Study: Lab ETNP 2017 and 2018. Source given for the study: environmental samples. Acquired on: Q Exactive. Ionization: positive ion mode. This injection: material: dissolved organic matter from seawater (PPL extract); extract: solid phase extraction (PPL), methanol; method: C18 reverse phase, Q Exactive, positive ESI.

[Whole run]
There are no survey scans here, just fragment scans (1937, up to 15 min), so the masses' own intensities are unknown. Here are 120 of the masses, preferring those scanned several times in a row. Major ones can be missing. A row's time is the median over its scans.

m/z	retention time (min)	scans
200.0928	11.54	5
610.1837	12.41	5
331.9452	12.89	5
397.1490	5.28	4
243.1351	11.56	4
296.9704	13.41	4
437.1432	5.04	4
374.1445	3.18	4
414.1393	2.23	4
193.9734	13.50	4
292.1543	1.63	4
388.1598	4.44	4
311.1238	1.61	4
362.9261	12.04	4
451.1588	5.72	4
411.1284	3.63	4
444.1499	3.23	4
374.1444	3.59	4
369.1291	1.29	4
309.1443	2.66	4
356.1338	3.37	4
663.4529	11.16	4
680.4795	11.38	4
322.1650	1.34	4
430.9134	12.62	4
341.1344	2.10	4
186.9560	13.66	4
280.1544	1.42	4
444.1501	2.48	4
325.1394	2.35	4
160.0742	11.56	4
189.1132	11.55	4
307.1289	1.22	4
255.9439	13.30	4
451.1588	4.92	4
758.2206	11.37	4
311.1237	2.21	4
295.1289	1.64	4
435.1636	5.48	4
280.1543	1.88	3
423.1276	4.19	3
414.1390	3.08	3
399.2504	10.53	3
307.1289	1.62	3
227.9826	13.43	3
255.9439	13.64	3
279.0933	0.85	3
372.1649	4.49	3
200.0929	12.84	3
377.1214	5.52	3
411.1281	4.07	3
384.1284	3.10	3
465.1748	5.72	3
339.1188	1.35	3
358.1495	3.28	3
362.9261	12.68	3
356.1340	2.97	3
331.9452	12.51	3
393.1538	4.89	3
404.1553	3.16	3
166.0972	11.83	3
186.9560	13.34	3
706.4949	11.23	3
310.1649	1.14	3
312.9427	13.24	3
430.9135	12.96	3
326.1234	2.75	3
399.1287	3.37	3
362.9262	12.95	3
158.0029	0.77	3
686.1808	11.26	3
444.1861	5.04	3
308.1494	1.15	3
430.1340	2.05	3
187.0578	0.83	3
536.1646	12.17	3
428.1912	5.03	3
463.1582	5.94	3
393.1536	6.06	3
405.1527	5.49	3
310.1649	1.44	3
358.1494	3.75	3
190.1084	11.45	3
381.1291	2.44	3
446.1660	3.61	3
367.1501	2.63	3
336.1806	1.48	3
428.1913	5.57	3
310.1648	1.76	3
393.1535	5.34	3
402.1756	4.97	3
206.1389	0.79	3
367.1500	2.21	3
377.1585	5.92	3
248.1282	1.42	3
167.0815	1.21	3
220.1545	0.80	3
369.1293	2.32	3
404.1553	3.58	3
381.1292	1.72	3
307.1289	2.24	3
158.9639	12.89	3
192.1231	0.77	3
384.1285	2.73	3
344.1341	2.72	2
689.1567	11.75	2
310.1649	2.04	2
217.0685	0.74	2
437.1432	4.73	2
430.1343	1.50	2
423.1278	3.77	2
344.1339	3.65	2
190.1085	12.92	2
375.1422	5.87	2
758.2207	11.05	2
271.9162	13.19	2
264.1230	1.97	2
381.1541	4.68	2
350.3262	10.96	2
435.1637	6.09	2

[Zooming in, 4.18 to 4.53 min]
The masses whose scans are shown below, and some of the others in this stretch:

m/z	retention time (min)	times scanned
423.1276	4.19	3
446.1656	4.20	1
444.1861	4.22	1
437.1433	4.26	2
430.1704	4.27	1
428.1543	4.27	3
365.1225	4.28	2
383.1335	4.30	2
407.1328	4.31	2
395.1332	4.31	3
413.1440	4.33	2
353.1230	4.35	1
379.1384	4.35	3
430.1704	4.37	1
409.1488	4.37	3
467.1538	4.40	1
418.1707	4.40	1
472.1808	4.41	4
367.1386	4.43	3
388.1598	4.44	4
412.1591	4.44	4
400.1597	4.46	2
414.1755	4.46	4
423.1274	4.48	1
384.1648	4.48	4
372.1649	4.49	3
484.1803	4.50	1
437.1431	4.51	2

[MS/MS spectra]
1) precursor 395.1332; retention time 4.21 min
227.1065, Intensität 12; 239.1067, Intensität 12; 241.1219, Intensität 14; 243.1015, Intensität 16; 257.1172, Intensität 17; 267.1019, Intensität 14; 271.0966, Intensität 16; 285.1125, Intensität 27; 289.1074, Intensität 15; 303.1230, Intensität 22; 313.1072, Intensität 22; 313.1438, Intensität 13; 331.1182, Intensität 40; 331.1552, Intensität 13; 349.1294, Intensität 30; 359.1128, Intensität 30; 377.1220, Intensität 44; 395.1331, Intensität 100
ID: Composition C19H23O9+; not identified further.
Annotated peaks: m/z 227.1065 C15H15O2+ | m/z 239.1067 C16H15O2+ | m/z 241.1219 C16H17O2+ | m/z 243.1015 C15H15O3+ | m/z 257.1172 C16H17O3+ | m/z 267.1019 C17H15O3+ | m/z 271.0966 C16H15O4+ | m/z 285.1125 C17H17O4+ | m/z 289.1074 C16H17O5+ | m/z 303.1230 C17H19O5+ | m/z 313.1072 C18H17O5+ | m/z 331.1182 C18H19O6+ | m/z 359.1128 C19H19O7+ | m/z 377.1220 C19H21O8+ | m/z 395.1331 C19H23O9+ (precursor)

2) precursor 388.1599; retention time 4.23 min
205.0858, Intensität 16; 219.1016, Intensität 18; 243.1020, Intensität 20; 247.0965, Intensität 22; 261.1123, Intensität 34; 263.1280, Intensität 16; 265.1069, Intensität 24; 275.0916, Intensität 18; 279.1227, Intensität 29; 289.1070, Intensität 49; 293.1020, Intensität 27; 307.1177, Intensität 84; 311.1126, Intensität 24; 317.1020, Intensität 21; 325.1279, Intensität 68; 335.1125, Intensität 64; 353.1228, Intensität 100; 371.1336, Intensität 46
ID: C17H26NO9+; most likely C17H22O9 as [M+NH4]+. No structure assigned. Class: Prenol lipids.
Annotated peaks: m/z 205.0858 C12H13O3+ | m/z 219.1016 C13H15O3+ | m/z 243.1020 C15H15O3+ | m/z 247.0965 C14H15O4+ | m/z 261.1123 C15H17O4+ | m/z 263.1280 C15H19O4+ | m/z 265.1069 C14H17O5+ | m/z 275.0916 C15H15O5+ | m/z 279.1227 C15H19O5+ | m/z 289.1070 C16H17O5+ | m/z 293.1020 C15H17O6+ | m/z 307.1177 C16H19O6+ | m/z 311.1126 C15H19O7+ | m/z 317.1020 C17H17O6+ | m/z 325.1279 C16H21O7+ | m/z 335.1125 C17H19O7+ | m/z 353.1228 C17H21O8+ | m/z 371.1336 C17H23O9+

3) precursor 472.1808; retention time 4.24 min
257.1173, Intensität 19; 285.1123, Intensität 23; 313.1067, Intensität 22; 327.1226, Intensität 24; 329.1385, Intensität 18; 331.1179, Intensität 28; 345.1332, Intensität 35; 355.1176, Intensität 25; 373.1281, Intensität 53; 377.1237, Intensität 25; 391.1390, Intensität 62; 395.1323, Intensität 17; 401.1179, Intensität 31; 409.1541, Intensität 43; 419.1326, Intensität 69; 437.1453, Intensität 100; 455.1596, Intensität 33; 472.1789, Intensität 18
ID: C21H30NO11+; most likely C21H26O11 as [M+NH4]+. No structure assigned.
Annotated peaks: m/z 257.1173 C16H17O3+ | m/z 313.1067 C18H17O5+ | m/z 327.1226 C19H19O5+ | m/z 329.1385 C19H21O5+ | m/z 331.1179 C18H19O6+ | m/z 345.1332 C19H21O6+ | m/z 355.1176 C20H19O6+ | m/z 373.1281 C20H21O7+ | m/z 377.1237 C19H21O8+ | m/z 391.1390 C20H23O8+ | m/z 419.1326 C21H23O9+ | m/z 437.1453 C21H25O10+ | m/z 472.1789 C21H30NO11+ (precursor)

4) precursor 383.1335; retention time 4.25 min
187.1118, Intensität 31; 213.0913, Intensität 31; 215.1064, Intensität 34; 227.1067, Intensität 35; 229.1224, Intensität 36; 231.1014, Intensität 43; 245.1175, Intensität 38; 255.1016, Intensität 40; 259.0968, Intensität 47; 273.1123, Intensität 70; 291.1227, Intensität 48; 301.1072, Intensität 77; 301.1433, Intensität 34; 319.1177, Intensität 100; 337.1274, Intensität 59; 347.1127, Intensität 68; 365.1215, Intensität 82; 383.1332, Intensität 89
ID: C18H23O9+; most likely C18H22O9 as [M+H]+. No structure assigned.
Annotated peaks: m/z 187.1118 C13H15O+ | m/z 213.0913 C14H13O2+ | m/z 215.1064 C14H15O2+ | m/z 227.1067 C15H15O2+ | m/z 229.1224 C15H17O2+ | m/z 231.1014 C14H15O3+ | m/z 245.1175 C15H17O3+ | m/z 255.1016 C16H15O3+ | m/z 259.0968 C15H15O4+ | m/z 273.1123 C16H17O4+ | m/z 291.1227 C16H19O5+ | m/z 301.1072 C17H17O5+ | m/z 319.1177 C17H19O6+ | m/z 337.1274 C17H21O7+ | m/z 347.1127 C18H19O7+ | m/z 383.1332 C18H23O9+ (precursor)

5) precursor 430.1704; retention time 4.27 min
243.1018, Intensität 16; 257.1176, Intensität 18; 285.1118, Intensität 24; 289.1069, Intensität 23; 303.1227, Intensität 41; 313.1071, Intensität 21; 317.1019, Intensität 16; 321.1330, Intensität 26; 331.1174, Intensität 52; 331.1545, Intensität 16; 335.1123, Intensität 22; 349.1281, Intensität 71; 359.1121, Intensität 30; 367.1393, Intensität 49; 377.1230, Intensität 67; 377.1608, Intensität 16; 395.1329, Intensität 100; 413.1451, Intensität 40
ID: C19H28NO10+; most likely C19H24O10 as [M+NH4]+. No structure assigned.
Annotated peaks: m/z 257.1176 C16H17O3+ | m/z 285.1118 C17H17O4+ | m/z 289.1069 C16H17O5+ | m/z 303.1227 C17H19O5+ | m/z 313.1071 C18H17O5+ | m/z 317.1019 C17H17O6+ | m/z 321.1330 C17H21O6+ | m/z 331.1174 C18H19O6+ | m/z 335.1123 C17H19O7+ | m/z 349.1281 C18H21O7+ | m/z 359.1121 C19H19O7+ | m/z 367.1393 C18H23O8+ | m/z 377.1230 C19H21O8+ | m/z 395.1329 C19H23O9+ | m/z 413.1451 C19H25O10+

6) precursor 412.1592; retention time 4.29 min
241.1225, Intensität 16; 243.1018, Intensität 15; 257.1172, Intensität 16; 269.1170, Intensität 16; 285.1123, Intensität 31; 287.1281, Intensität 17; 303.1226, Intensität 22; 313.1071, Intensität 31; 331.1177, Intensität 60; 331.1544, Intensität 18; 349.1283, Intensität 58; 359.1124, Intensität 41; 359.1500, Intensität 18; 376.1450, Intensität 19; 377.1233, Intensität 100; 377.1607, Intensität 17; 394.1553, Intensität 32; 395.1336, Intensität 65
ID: C19H26NO9+; most likely C19H22O9 as [M+NH4]+. No structure assigned.
Annotated peaks: m/z 241.1225 C16H17O2+ | m/z 243.1018 C15H15O3+ | m/z 257.1172 C16H17O3+ | m/z 269.1170 C17H17O3+ | m/z 285.1123 C17H17O4+ | m/z 287.1281 C17H19O4+ | m/z 303.1226 C17H19O5+ | m/z 313.1071 C18H17O5+ | m/z 331.1177 C18H19O6+ | m/z 349.1283 C18H21O7+ | m/z 359.1124 C19H19O7+ | m/z 377.1233 C19H21O8+ | m/z 395.1336 C19H23O9+

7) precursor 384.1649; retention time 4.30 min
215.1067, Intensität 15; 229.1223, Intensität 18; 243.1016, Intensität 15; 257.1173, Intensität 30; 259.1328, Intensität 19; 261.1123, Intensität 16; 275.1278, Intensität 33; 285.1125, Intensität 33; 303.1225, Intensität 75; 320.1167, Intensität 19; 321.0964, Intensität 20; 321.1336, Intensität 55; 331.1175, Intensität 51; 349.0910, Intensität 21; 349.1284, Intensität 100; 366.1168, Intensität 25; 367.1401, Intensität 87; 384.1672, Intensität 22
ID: C18H26NO8+; most likely C18H22O8 as [M+NH4]+. No structure assigned.
Annotated peaks: m/z 215.1067 C14H15O2+ | m/z 229.1223 C15H17O2+ | m/z 243.1016 C15H15O3+ | m/z 257.1173 C16H17O3+ | m/z 259.1328 C16H19O3+ | m/z 261.1123 C15H17O4+ | m/z 275.1278 C16H19O4+ | m/z 285.1125 C17H17O4+ | m/z 303.1225 C17H19O5+ | m/z 321.0964 C16H17O7+ | m/z 321.1336 C17H21O6+ | m/z 331.1175 C18H19O6+ | m/z 349.1284 C18H21O7+ | m/z 384.1672 C18H26NO8+ (precursor)

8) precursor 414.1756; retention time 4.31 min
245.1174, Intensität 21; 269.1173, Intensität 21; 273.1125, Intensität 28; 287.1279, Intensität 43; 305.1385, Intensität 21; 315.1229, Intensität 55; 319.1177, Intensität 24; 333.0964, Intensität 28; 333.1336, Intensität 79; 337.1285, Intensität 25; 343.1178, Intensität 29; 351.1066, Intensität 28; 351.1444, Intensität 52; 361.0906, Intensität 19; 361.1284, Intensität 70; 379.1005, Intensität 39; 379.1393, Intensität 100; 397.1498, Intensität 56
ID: C19H28NO9+; most likely C19H24O9 as [M+NH4]+. No structure assigned.
Annotated peaks: m/z 245.1174 C15H17O3+ | m/z 269.1173 C17H17O3+ | m/z 273.1125 C16H17O4+ | m/z 287.1279 C17H19O4+ | m/z 305.1385 C17H21O5+ | m/z 315.1229 C18H19O5+ | m/z 319.1177 C17H19O6+ | m/z 333.0964 C17H17O7+ | m/z 333.1336 C18H21O6+ | m/z 337.1285 C17H21O7+ | m/z 343.1178 C19H19O6+ | m/z 351.1066 C17H19O8+ | m/z 351.1444 C18H23O7+ | m/z 361.1284 C19H21O7+ | m/z 379.1393 C19H23O8+ | m/z 397.1498 C19H25O9+

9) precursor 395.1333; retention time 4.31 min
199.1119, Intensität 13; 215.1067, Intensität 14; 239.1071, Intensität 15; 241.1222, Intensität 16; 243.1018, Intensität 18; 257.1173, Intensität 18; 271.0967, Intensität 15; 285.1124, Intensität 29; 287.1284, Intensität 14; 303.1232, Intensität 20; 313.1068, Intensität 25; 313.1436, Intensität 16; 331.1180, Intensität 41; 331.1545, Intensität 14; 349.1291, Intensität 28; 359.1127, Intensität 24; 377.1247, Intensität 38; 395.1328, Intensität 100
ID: C19H23O9+; most likely C19H22O9 as [M+H]+. No structure assigned.
Annotated peaks: m/z 199.1119 C14H15O+ | m/z 215.1067 C14H15O2+ | m/z 239.1071 C16H15O2+ | m/z 241.1222 C16H17O2+ | m/z 243.1018 C15H15O3+ | m/z 257.1173 C16H17O3+ | m/z 271.0967 C16H15O4+ | m/z 285.1124 C17H17O4+ | m/z 287.1284 C17H19O4+ | m/z 303.1232 C17H19O5+ | m/z 313.1068 C18H17O5+ | m/z 331.1180 C18H19O6+ | m/z 349.1291 C18H21O7+ | m/z 359.1127 C19H19O7+ | m/z 395.1328 C19H23O9+ (precursor)

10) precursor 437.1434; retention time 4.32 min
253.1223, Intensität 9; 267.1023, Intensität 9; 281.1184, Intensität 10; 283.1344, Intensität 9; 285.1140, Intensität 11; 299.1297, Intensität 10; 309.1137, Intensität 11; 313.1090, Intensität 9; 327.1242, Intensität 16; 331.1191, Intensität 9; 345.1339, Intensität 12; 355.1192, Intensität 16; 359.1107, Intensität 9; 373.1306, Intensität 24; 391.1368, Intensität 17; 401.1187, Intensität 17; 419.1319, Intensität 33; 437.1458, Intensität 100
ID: Tentative composition C21H25O10+. This scan alone may not settle the call.

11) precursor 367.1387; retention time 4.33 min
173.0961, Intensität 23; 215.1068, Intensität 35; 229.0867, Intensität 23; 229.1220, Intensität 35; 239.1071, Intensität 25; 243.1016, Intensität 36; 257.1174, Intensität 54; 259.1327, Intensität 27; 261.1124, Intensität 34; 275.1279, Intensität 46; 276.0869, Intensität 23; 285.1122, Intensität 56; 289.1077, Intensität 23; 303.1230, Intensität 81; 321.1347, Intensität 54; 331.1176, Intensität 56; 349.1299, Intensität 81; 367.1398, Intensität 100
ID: Composition C18H23O8+; not identified further.
Annotated peaks: m/z 173.0961 C12H13O+ | m/z 215.1068 C14H15O2+ | m/z 229.0867 C14H13O3+ | m/z 229.1220 C15H17O2+ | m/z 239.1071 C16H15O2+ | m/z 243.1016 C15H15O3+ | m/z 257.1174 C16H17O3+ | m/z 259.1327 C16H19O3+ | m/z 261.1124 C15H17O4+ | m/z 275.1279 C16H19O4+ | m/z 285.1122 C17H17O4+ | m/z 289.1077 C16H17O5+ | m/z 303.1230 C17H19O5+ | m/z 331.1176 C18H19O6+ | m/z 367.1398 C18H23O8+ (precursor)

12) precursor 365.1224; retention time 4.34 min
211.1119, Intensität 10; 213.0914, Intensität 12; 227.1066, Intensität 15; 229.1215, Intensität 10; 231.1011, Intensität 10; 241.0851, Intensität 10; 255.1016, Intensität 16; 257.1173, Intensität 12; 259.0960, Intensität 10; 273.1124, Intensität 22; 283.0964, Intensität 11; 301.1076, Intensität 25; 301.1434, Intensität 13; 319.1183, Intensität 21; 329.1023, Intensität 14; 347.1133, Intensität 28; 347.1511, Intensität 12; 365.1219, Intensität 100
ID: Tentative composition C18H21O8+.
Annotated peaks: m/z 211.1119 C15H15O+ | m/z 213.0914 C14H13O2+ | m/z 227.1066 C15H15O2+ | m/z 229.1215 C15H17O2+ | m/z 231.1011 C14H15O3+ | m/z 241.0851 C15H13O3+ | m/z 255.1016 C16H15O3+ | m/z 257.1173 C16H17O3+ | m/z 259.0960 C15H15O4+ | m/z 273.1124 C16H17O4+ | m/z 283.0964 C17H15O4+ | m/z 301.1076 C17H17O5+ | m/z 319.1183 C17H19O6+ | m/z 329.1023 C18H17O6+ | m/z 347.1133 C18H19O7+ | m/z 365.1219 C18H21O8+ (precursor)

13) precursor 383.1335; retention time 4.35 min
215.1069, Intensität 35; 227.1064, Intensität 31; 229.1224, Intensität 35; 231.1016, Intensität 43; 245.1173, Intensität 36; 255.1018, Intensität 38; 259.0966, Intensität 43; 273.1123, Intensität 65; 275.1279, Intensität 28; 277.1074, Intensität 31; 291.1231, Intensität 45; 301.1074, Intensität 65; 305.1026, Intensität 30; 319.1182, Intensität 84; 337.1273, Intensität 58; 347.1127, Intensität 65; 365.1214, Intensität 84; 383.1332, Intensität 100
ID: C18H23O9+; most likely C18H22O9 as [M+H]+. No structure assigned.
Annotated peaks: m/z 215.1069 C14H15O2+ | m/z 227.1064 C15H15O2+ | m/z 229.1224 C15H17O2+ | m/z 231.1016 C14H15O3+ | m/z 245.1173 C15H17O3+ | m/z 255.1018 C16H15O3+ | m/z 259.0966 C15H15O4+ | m/z 273.1123 C16H17O4+ | m/z 275.1279 C16H19O4+ | m/z 277.1074 C15H17O5+ | m/z 291.1231 C16H19O5+ | m/z 301.1074 C17H17O5+ | m/z 305.1026 C16H17O6+ | m/z 319.1182 C17H19O6+ | m/z 337.1273 C17H21O7+ | m/z 347.1127 C18H19O7+ | m/z 383.1332 C18H23O9+ (precursor)

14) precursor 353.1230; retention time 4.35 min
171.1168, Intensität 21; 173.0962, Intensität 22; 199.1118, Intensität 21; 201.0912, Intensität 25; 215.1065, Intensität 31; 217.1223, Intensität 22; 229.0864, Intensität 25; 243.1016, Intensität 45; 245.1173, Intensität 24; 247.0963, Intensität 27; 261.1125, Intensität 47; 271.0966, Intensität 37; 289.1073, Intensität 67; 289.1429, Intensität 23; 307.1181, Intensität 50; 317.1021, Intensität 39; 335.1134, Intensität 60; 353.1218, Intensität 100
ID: Composition C17H21O8+; not identified further.
Annotated peaks: m/z 171.1168 C13H15+ | m/z 173.0962 C12H13O+ | m/z 199.1118 C14H15O+ | m/z 201.0912 C13H13O2+ | m/z 215.1065 C14H15O2+ | m/z 217.1223 C14H17O2+ | m/z 229.0864 C14H13O3+ | m/z 243.1016 C15H15O3+ | m/z 245.1173 C15H17O3+ | m/z 247.0963 C14H15O4+ | m/z 261.1125 C15H17O4+ | m/z 271.0966 C16H15O4+ | m/z 289.1073 C16H17O5+ | m/z 307.1181 C16H19O6+ | m/z 317.1021 C17H17O6+ | m/z 335.1134 C17H19O7+ | m/z 353.1218 C17H21O8+ (precursor)

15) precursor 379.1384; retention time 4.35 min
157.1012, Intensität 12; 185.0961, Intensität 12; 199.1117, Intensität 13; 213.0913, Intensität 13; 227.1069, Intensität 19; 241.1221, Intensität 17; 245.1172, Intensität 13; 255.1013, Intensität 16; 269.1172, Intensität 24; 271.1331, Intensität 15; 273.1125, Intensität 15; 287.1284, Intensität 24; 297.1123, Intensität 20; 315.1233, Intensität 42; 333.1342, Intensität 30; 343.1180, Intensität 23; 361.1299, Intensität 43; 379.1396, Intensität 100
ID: C19H23O8+; most likely C19H22O8 as [M+H]+. No structure assigned.
Annotated peaks: m/z 157.1012 C12H13+ | m/z 185.0961 C13H13O+ | m/z 199.1117 C14H15O+ | m/z 213.0913 C14H13O2+ | m/z 227.1069 C15H15O2+ | m/z 241.1221 C16H17O2+ | m/z 245.1172 C15H17O3+ | m/z 255.1013 C16H15O3+ | m/z 269.1172 C17H17O3+ | m/z 271.1331 C17H19O3+ | m/z 273.1125 C16H17O4+ | m/z 287.1284 C17H19O4+ | m/z 297.1123 C18H17O4+ | m/z 315.1233 C18H19O5+ | m/z 333.1342 C18H21O6+ | m/z 343.1180 C19H19O6+ | m/z 379.1396 C19H23O8+ (precursor)

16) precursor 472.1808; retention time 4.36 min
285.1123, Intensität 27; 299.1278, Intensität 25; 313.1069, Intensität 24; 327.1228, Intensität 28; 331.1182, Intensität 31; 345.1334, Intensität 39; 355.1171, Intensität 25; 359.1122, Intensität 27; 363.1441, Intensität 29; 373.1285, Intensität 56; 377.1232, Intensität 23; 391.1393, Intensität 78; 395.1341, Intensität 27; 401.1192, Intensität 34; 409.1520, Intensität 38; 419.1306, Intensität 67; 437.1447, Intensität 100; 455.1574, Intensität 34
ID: C21H30NO11+; most likely C21H26O11 as [M+NH4]+. No structure assigned.
Annotated peaks: m/z 299.1278 C18H19O4+ | m/z 313.1069 C18H17O5+ | m/z 327.1228 C19H19O5+ | m/z 331.1182 C18H19O6+ | m/z 345.1334 C19H21O6+ | m/z 355.1171 C20H19O6+ | m/z 359.1122 C19H19O7+ | m/z 363.1441 C19H23O7+ | m/z 373.1285 C20H21O7+ | m/z 377.1232 C19H21O8+ | m/z 391.1393 C20H23O8+ | m/z 395.1341 C19H23O9+ | m/z 437.1447 C21H25O10+

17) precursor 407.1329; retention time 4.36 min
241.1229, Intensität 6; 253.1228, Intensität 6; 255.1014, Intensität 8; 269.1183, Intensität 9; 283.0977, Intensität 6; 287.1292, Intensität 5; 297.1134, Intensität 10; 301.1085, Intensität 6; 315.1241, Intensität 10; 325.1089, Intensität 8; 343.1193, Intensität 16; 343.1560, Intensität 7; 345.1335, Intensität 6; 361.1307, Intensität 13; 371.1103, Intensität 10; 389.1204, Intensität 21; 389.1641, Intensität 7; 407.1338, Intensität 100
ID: Reads as calcium adduct ion (CaC18H27N2O4S+).

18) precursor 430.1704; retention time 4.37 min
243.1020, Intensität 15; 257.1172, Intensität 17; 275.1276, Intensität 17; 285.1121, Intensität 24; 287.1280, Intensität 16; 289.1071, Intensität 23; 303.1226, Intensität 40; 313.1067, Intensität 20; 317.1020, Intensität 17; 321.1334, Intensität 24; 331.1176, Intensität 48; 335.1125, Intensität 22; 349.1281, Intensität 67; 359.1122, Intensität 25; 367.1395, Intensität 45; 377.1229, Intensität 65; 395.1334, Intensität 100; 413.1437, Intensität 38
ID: C19H28NO10+; most likely C19H24O10 as [M+NH4]+. No structure assigned.
Annotated peaks: m/z 257.1172 C16H17O3+ | m/z 275.1276 C16H19O4+ | m/z 285.1121 C17H17O4+ | m/z 287.1280 C17H19O4+ | m/z 289.1071 C16H17O5+ | m/z 303.1226 C17H19O5+ | m/z 313.1067 C18H17O5+ | m/z 317.1020 C17H17O6+ | m/z 321.1334 C17H21O6+ | m/z 331.1176 C18H19O6+ | m/z 335.1125 C17H19O7+ | m/z 349.1281 C18H21O7+ | m/z 359.1122 C19H19O7+ | m/z 367.1395 C18H23O8+ | m/z 377.1229 C19H21O8+ | m/z 395.1334 C19H23O9+ | m/z 413.1437 C19H25O10+

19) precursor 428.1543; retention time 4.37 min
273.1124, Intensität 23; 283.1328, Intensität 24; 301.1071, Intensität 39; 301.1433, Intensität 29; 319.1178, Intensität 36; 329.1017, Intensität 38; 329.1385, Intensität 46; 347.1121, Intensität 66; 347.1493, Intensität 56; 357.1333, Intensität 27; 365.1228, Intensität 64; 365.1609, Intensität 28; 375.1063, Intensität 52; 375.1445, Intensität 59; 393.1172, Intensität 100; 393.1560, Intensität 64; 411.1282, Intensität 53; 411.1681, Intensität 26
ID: C19H26NO10+; most likely C19H22O10 as [M+NH4]+. No structure assigned.
Annotated peaks: m/z 273.1124 C16H17O4+ | m/z 283.1328 C18H19O3+ | m/z 301.1071 C17H17O5+ | m/z 301.1433 C18H21O4+ | m/z 319.1178 C17H19O6+ | m/z 329.1017 C18H17O6+ | m/z 347.1121 C18H19O7+ | m/z 365.1228 C18H21O8+ | m/z 393.1172 C19H21O9+ | m/z 411.1282 C19H23O10+

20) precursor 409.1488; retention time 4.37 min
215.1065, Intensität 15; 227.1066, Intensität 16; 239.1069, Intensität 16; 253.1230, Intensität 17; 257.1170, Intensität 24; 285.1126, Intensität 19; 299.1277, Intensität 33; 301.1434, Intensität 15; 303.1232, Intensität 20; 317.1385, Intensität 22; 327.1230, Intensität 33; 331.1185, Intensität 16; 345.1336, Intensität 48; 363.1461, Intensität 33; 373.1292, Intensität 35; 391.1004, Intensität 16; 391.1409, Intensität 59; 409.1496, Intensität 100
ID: Composition C20H25O9+; not identified further.
Annotated peaks: m/z 215.1065 C14H15O2+ | m/z 227.1066 C15H15O2+ | m/z 239.1069 C16H15O2+ | m/z 253.1230 C17H17O2+ | m/z 257.1170 C16H17O3+ | m/z 285.1126 C17H17O4+ | m/z 299.1277 C18H19O4+ | m/z 301.1434 C18H21O4+ | m/z 303.1232 C17H19O5+ | m/z 317.1385 C18H21O5+ | m/z 327.1230 C19H19O5+ | m/z 331.1185 C18H19O6+ | m/z 345.1336 C19H21O6+ | m/z 373.1292 C20H21O7+ | m/z 409.1496 C20H25O9+ (precursor)

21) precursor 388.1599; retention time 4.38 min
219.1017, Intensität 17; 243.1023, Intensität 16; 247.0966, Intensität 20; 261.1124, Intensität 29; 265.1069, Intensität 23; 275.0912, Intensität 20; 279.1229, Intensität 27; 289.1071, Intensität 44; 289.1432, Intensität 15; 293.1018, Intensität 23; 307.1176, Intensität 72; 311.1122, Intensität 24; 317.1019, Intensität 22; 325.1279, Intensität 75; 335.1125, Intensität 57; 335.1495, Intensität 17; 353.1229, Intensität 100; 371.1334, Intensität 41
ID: C17H26NO9+; most likely C17H22O9 as [M+NH4]+. No structure assigned. Class: Prenol lipids.
Annotated peaks: m/z 219.1017 C13H15O3+ | m/z 243.1023 C15H15O3+ | m/z 247.0966 C14H15O4+ | m/z 261.1124 C15H17O4+ | m/z 265.1069 C14H17O5+ | m/z 275.0912 C15H15O5+ | m/z 279.1229 C15H19O5+ | m/z 289.1071 C16H17O5+ | m/z 293.1018 C15H17O6+ | m/z 307.1176 C16H19O6+ | m/z 311.1122 C15H19O7+ | m/z 317.1019 C17H17O6+ | m/z 325.1279 C16H21O7+ | m/z 335.1125 C17H19O7+ | m/z 353.1229 C17H21O8+ | m/z 371.1334 C17H23O9+

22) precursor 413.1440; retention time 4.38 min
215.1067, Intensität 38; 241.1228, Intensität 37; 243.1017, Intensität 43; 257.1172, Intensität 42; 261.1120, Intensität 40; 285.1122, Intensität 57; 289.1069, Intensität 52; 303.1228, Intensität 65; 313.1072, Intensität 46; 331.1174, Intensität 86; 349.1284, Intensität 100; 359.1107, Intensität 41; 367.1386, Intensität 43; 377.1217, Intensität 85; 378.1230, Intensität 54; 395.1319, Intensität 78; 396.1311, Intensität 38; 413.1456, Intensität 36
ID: C19H25O10+; most likely C19H24O10 as [M+H]+. No structure assigned.
Annotated peaks: m/z 215.1067 C14H15O2+ | m/z 241.1228 C16H17O2+ | m/z 243.1017 C15H15O3+ | m/z 257.1172 C16H17O3+ | m/z 261.1120 C15H17O4+ | m/z 285.1122 C17H17O4+ | m/z 289.1069 C16H17O5+ | m/z 303.1228 C17H19O5+ | m/z 313.1072 C18H17O5+ | m/z 331.1174 C18H19O6+ | m/z 349.1284 C18H21O7+ | m/z 367.1386 C18H23O8+ | m/z 413.1456 C19H25O10+ (precursor)

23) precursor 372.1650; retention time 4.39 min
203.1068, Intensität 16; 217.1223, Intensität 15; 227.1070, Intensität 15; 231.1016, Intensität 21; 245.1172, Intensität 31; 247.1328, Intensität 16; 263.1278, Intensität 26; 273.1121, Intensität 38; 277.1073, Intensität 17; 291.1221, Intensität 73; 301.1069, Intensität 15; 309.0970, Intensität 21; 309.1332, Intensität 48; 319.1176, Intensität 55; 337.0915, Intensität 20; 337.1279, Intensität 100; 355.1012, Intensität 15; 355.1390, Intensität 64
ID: C17H26NO8+; most likely C17H22O8 as [M+NH4]+. No structure assigned.
Annotated peaks: m/z 203.1068 C13H15O2+ | m/z 217.1223 C14H17O2+ | m/z 227.1070 C15H15O2+ | m/z 231.1016 C14H15O3+ | m/z 245.1172 C15H17O3+ | m/z 247.1328 C15H19O3+ | m/z 263.1278 C15H19O4+ | m/z 273.1121 C16H17O4+ | m/z 277.1073 C15H17O5+ | m/z 291.1221 C16H19O5+ | m/z 301.1069 C17H17O5+ | m/z 309.0970 C15H17O7+ | m/z 309.1332 C16H21O6+ | m/z 319.1176 C17H19O6+ | m/z 337.1279 C17H21O7+ | m/z 355.1390 C17H23O8+

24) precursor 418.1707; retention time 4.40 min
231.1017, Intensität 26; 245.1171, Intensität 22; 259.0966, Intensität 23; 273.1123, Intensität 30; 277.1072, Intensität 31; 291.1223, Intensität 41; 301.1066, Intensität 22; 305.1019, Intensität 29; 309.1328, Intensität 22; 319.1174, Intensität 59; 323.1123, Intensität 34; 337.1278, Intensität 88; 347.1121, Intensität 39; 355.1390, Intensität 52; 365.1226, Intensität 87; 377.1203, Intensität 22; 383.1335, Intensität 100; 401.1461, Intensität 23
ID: C18H28NO10+; most likely C18H24O10 as [M+NH4]+. No structure assigned.
Annotated peaks: m/z 245.1171 C15H17O3+ | m/z 259.0966 C15H15O4+ | m/z 273.1123 C16H17O4+ | m/z 277.1072 C15H17O5+ | m/z 291.1223 C16H19O5+ | m/z 301.1066 C17H17O5+ | m/z 305.1019 C16H17O6+ | m/z 309.1328 C16H21O6+ | m/z 319.1174 C17H19O6+ | m/z 323.1123 C16H19O7+ | m/z 337.1278 C17H21O7+ | m/z 347.1121 C18H19O7+ | m/z 355.1390 C17H23O8+ | m/z 365.1226 C18H21O8+ | m/z 383.1335 C18H23O9+

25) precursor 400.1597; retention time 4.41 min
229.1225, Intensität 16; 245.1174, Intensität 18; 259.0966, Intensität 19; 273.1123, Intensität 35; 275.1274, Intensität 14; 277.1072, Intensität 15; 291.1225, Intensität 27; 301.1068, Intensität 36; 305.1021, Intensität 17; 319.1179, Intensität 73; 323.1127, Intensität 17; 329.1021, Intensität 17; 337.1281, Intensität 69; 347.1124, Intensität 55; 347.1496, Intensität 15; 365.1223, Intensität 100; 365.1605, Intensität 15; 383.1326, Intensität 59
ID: C18H26NO9+; most likely C18H22O9 as [M+NH4]+. No structure assigned.
Annotated peaks: m/z 229.1225 C15H17O2+ | m/z 245.1174 C15H17O3+ | m/z 259.0966 C15H15O4+ | m/z 273.1123 C16H17O4+ | m/z 275.1274 C16H19O4+ | m/z 277.1072 C15H17O5+ | m/z 291.1225 C16H19O5+ | m/z 301.1068 C17H17O5+ | m/z 305.1021 C16H17O6+ | m/z 319.1179 C17H19O6+ | m/z 323.1127 C16H19O7+ | m/z 329.1021 C18H17O6+ | m/z 337.1281 C17H21O7+ | m/z 347.1124 C18H19O7+ | m/z 365.1223 C18H21O8+ | m/z 383.1326 C18H23O9+

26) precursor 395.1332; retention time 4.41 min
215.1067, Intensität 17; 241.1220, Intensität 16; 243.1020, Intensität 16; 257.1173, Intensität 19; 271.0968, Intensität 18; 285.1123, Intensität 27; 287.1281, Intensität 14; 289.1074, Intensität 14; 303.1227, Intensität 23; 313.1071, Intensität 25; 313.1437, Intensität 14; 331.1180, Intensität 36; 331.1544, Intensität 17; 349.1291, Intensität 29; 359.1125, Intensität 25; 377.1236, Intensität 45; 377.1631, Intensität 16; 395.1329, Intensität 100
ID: Composition C19H23O9+; not identified further.
Annotated peaks: m/z 215.1067 C14H15O2+ | m/z 241.1220 C16H17O2+ | m/z 243.1020 C15H15O3+ | m/z 257.1173 C16H17O3+ | m/z 271.0968 C16H15O4+ | m/z 285.1123 C17H17O4+ | m/z 287.1281 C17H19O4+ | m/z 289.1074 C16H17O5+ | m/z 303.1227 C17H19O5+ | m/z 313.1071 C18H17O5+ | m/z 331.1180 C18H19O6+ | m/z 349.1291 C18H21O7+ | m/z 359.1125 C19H19O7+ | m/z 377.1236 C19H21O8+ | m/z 395.1329 C19H23O9+ (precursor)

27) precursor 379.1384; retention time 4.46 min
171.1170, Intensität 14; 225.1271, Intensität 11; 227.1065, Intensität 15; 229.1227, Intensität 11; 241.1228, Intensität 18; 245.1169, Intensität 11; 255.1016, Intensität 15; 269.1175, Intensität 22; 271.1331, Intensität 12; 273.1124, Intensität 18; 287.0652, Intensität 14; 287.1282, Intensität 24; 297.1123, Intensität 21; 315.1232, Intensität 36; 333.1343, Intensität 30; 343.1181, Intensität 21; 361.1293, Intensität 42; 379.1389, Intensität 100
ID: Composition C19H23O8+; not identified further.
Annotated peaks: m/z 171.1170 C13H15+ | m/z 225.1271 C16H17O+ | m/z 227.1065 C15H15O2+ | m/z 229.1227 C15H17O2+ | m/z 241.1228 C16H17O2+ | m/z 245.1169 C15H17O3+ | m/z 255.1016 C16H15O3+ | m/z 269.1175 C17H17O3+ | m/z 271.1331 C17H19O3+ | m/z 273.1124 C16H17O4+ | m/z 287.1282 C17H19O4+ | m/z 297.1123 C18H17O4+ | m/z 315.1232 C18H19O5+ | m/z 343.1181 C19H19O6+ | m/z 379.1389 C19H23O8+ (precursor)

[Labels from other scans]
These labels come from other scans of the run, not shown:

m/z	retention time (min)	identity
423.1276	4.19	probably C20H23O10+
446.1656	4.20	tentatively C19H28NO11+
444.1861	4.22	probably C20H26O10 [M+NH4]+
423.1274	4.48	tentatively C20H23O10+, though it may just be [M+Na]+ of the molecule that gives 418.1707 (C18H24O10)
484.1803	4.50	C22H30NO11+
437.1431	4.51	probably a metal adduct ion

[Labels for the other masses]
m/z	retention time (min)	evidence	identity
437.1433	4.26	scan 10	tentatively C21H25O10+
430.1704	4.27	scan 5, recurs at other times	probably C19H24O10 [M+NH4]+ (perhaps background, or a peak's tail)
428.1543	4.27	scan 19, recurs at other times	probably C19H22O10 [M+NH4]+ (perhaps background, or a peak's tail)
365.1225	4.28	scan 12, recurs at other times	tentatively C18H21O8+ (perhaps background, or a peak's tail)
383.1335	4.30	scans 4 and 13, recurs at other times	probably C18H22O9 [M+H]+ (perhaps background, or a peak's tail)
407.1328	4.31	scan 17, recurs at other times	probably a calcium adduct ion (perhaps background, or a peak's tail)
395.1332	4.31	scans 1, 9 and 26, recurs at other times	probably C19H22O9 [M+H]+ (perhaps background, or a peak's tail)
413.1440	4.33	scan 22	probably C19H24O10 [M+H]+
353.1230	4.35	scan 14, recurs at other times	C17H21O8+ (perhaps background, or a peak's tail)
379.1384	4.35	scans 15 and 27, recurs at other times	probably C19H22O8 [M+H]+ (perhaps background, or a peak's tail)
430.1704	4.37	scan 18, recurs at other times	probably C19H24O10 [M+NH4]+ (perhaps background, or a peak's tail)
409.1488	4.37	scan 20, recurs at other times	C20H25O9+ (perhaps background, or a peak's tail)
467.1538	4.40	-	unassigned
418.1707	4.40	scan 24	probably C18H24O10 [M+NH4]+
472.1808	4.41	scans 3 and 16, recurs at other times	probably C21H26O11 [M+NH4]+ (perhaps background, or a peak's tail)
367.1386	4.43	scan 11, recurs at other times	C18H23O8+ (perhaps background, or a peak's tail)
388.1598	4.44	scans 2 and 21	probably C17H22O9 [M+NH4]+
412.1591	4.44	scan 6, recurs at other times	probably C19H22O9 [M+NH4]+ (perhaps background, or a peak's tail)
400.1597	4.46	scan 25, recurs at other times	probably C18H22O9 [M+NH4]+ (perhaps background, or a peak's tail)
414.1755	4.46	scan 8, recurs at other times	probably C19H24O9 [M+NH4]+ (perhaps background, or a peak's tail)
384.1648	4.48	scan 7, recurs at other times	probably C18H22O8 [M+NH4]+ (perhaps background, or a peak's tail)
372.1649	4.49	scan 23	probably C17H22O8 [M+NH4]+